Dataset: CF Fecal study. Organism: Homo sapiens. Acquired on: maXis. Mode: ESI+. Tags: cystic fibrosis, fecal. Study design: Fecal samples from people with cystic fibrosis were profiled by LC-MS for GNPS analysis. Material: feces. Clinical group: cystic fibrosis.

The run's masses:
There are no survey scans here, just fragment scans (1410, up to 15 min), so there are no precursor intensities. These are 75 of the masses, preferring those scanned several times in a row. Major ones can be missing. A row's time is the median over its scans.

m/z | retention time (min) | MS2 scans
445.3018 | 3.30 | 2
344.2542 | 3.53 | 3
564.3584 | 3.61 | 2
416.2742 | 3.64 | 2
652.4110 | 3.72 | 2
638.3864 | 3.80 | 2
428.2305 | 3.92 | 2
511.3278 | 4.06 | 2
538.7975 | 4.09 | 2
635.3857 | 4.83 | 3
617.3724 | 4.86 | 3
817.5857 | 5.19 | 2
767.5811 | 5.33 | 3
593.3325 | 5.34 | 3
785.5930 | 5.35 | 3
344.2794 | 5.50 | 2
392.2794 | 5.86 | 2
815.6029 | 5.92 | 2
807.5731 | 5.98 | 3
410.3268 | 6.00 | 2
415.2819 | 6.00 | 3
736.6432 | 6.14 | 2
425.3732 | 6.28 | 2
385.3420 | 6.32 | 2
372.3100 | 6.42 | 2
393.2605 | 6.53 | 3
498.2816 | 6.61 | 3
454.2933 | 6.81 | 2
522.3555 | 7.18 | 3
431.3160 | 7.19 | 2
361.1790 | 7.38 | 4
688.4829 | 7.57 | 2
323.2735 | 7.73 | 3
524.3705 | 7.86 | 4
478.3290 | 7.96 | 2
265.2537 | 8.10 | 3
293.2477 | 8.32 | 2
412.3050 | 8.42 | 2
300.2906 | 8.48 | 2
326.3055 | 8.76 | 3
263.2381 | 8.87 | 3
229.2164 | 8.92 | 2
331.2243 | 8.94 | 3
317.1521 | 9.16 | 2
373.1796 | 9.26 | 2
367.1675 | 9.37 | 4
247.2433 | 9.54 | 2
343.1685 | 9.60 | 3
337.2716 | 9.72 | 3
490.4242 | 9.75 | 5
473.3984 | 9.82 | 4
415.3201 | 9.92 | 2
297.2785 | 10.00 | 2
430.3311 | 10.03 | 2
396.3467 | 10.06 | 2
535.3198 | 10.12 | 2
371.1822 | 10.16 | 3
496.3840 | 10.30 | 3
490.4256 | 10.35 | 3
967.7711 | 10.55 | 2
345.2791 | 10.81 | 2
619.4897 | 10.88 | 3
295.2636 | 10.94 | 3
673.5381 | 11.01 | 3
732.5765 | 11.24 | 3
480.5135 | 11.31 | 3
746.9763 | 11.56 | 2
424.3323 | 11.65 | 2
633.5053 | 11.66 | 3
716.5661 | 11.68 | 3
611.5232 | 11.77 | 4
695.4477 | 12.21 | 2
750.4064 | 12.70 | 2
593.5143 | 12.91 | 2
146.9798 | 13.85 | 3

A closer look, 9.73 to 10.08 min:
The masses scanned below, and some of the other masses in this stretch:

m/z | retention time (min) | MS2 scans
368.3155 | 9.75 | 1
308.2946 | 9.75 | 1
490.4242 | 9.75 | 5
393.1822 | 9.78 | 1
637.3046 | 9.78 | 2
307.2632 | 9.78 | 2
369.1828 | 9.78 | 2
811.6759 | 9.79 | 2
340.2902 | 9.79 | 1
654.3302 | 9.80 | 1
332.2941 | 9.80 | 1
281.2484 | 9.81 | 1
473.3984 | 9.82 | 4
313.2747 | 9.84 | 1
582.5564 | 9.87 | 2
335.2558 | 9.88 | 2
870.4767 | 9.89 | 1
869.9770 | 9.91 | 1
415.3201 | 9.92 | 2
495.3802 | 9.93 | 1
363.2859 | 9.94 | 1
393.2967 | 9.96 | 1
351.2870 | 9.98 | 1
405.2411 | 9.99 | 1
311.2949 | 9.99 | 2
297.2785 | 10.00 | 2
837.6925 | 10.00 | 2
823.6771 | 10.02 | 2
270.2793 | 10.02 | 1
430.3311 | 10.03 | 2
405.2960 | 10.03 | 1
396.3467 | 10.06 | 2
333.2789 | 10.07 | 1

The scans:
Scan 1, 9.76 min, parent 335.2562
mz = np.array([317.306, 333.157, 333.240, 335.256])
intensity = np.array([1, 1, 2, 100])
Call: The ion is C19H36NaO3+. This ion alone may not settle the call.

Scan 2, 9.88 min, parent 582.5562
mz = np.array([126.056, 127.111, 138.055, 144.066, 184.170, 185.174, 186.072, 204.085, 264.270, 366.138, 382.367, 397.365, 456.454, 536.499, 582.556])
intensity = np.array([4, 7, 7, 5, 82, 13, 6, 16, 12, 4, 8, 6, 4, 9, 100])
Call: Fragments with one fitting formula: 144.066 C6H10NO3+, 138.055 C7H8NO2+.

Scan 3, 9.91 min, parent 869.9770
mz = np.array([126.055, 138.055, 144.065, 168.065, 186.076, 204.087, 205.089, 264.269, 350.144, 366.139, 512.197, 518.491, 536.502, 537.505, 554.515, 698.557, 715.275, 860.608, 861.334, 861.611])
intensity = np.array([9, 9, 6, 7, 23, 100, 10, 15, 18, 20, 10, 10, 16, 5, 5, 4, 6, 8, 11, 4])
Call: Fragments with one fitting formula: 144.065 C6H10NO3+, 138.055 C7H8NO2+, 126.055 C6H8NO2+.

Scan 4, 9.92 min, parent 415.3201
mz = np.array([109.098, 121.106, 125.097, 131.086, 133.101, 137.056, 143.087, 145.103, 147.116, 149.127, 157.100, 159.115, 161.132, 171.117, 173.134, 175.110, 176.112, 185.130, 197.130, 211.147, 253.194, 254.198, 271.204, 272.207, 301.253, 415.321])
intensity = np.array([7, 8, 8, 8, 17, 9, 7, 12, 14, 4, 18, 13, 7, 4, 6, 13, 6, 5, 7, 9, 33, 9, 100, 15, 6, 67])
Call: Fragments: 271.204 C19H27O+, 253.194 C19H25+. Likely diosgenin, CC1CCC2(OC1)OC1CC3C4CC=C5CC(O)CCC5(C)C4CCC3(C)C1C2C or a close isomer (C27H42O3, [M+H]+).
Candidates for C27H42O3 [M+H]+, with the chance of each: 0.43 diosgenin, CC1CCC2(OC1)OC1CC3C4CC=C5CC(O)CCC5(C)C4CCC3(C)C1C2C; 0.07 CC1CCC2(OC1)OC1CC3C4CC(O)C5CC=CCC5(C)C4CCC3(C)C1C2C; 0.04 Pseudodiosgenin, CC1=C(CCC(C)CO)OC2CC3C4CC=C5CC(O)CCC5(C)C4CCC3(C)C12; 0.46 none of these

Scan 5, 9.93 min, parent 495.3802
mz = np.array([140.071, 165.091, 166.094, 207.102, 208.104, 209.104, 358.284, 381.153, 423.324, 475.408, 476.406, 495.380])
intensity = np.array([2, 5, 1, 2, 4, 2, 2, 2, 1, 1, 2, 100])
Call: Ion formula probably C31H52NaO3+. This ion alone may not settle the call.

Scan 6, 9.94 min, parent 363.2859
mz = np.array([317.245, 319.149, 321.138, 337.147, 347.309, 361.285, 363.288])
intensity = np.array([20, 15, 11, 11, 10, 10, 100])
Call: Ion formula probably C21H40NaO3+. This ion alone may not settle the call.

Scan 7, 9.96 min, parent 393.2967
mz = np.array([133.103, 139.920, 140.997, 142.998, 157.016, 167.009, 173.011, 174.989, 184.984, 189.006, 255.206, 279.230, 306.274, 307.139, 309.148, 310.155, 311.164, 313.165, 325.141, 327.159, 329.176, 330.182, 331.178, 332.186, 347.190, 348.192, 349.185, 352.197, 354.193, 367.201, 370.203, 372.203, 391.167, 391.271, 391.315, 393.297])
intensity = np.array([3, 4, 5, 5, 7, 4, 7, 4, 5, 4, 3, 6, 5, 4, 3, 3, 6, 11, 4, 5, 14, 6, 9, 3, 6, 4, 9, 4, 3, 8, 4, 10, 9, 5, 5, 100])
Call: The ion is C22H42NaO4+. This ion alone may not settle the call.

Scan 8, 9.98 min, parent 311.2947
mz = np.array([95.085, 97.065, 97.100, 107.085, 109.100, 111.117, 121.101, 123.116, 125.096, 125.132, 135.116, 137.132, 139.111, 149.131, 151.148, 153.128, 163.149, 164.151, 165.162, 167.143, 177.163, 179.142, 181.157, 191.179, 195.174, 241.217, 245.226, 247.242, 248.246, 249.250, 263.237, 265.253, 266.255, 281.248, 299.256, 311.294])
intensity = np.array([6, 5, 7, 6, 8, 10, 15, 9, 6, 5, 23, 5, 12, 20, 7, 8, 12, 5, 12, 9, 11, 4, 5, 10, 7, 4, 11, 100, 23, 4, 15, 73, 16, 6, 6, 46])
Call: C20H39O2+; most likely C20H38O2 as [M+H]+. No structure assigned. Likely class: Fatty Acyls.

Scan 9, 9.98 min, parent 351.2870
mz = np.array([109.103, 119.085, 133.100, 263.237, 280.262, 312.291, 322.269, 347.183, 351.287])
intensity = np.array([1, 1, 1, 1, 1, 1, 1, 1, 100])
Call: The ion is C20H40NaO3+. This ion alone may not settle the call.

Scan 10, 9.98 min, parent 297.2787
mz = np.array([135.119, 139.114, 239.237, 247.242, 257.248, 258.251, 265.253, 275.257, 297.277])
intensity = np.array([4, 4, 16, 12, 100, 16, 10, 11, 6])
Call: Fragments: 257.248 C16H33O2+, 239.237 C16H31O+. Tentatively the lipid FA 18:1 methyl ester (C19H36O2, [M+H]+).

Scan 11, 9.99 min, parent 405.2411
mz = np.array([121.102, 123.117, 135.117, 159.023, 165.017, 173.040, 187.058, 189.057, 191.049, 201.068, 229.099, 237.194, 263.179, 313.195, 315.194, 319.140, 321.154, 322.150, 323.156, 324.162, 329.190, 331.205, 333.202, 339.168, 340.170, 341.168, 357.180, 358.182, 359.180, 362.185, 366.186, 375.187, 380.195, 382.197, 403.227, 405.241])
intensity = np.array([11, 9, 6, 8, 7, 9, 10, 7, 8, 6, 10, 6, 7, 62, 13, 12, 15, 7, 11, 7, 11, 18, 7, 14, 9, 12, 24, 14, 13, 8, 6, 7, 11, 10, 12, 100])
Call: Fragments with one fitting formula: 135.117 C10H15+, 123.117 C9H15+, 121.102 C9H13+.

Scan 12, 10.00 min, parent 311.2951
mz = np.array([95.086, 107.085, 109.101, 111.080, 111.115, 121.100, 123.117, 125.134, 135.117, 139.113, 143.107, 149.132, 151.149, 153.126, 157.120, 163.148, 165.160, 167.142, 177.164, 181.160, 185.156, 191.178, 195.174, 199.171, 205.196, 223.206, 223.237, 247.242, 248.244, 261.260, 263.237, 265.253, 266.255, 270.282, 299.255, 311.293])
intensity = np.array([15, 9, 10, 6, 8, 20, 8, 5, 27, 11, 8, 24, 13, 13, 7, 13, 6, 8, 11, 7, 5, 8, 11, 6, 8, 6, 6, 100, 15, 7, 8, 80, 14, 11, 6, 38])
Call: Precursor loses C2H6O to 265.253. Fragments: 265.253 C18H33O+, 247.242 C18H31+. Tentatively the lipid FA 18:1 ethyl ester (C20H38O2, [M+H]+).

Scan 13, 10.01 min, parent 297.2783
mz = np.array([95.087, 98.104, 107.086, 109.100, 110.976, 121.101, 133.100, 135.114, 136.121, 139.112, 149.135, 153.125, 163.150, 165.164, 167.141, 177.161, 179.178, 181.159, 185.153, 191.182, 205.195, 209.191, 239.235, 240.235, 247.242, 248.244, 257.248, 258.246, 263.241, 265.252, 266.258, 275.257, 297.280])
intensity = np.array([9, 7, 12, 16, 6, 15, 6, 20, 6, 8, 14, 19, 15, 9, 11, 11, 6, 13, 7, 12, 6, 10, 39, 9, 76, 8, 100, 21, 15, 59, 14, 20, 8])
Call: Precursor loses CH4O to 265.252. Tentatively the lipid FA 18:1 methyl ester (C19H36O2, [M+H]+). This scan alone may not settle the call.

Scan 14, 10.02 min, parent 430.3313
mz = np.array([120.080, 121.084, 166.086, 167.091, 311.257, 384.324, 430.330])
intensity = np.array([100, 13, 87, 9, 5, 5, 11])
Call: Peaks explained: 166.086 C9H12NO2+, 120.080 C8H10N+. Tentatively the lipid FA 18:1 amide of phenylalanine (C27H43NO3, [M+H]+).

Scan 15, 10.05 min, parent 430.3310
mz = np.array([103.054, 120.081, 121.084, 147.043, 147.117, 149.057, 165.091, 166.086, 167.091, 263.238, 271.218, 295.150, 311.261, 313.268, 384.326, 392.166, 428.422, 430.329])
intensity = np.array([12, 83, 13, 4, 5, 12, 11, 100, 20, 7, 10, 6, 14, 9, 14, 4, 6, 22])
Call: Precursor loses CH2O2 to 384.326. Tentatively the lipid FA 18:1 amide of phenylalanine (C27H43NO3, [M+H]+).

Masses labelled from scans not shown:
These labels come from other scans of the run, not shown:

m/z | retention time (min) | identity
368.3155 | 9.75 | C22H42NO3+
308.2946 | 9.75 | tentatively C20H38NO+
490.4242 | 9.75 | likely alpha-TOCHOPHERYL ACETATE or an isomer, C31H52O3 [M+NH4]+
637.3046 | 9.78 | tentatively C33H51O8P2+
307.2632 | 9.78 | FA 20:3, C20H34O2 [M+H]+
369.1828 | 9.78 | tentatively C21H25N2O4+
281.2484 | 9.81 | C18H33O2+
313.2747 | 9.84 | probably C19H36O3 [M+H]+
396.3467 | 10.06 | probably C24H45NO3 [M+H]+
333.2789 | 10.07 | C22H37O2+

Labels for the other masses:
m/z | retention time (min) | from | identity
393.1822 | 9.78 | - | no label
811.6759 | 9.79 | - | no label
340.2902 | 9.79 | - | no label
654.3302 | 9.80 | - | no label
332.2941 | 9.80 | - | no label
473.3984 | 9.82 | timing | probably [M+H]+ of the molecule that gives 490.4242 (likely alpha-TOCHOPHERYL ACETATE or an isomer)
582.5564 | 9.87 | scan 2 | no label
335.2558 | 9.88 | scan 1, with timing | probably [M+Na]+ of the molecule that gives 313.2747 (C19H36O3)
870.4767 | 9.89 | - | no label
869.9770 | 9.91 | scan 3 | no label
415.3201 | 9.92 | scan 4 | likely diosgenin or an isomer, C27H42O3 [M+H]+
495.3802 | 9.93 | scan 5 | tentatively C31H52NaO3+
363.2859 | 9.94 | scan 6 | tentatively C21H40NaO3+
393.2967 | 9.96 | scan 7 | probably C22H42NaO4+
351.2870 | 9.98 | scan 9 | probably C20H40NaO3+
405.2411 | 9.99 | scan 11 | no label
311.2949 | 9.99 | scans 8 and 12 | tentatively FA 18:1 ethyl ester, C20H38O2 [M+H]+
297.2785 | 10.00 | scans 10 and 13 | tentatively FA 18:1 methyl ester, C19H36O2 [M+H]+
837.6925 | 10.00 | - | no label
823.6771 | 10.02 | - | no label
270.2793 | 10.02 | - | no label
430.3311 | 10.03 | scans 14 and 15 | tentatively FA 18:1 amide of phenylalanine, C27H43NO3 [M+H]+
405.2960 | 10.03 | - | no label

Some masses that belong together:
- At 9.75 min, 2 masses probably come from one molecule, likely alpha-TOCHOPHERYL ACETATE or an isomer (C31H52O3): 490.4242 [M+NH4]+ and 473.3984 [M+H]+.
- At 9.84 min, 2 masses probably come from one molecule, C19H36O3: 313.2747 [M+H]+ and 335.2558 [M+Na]+.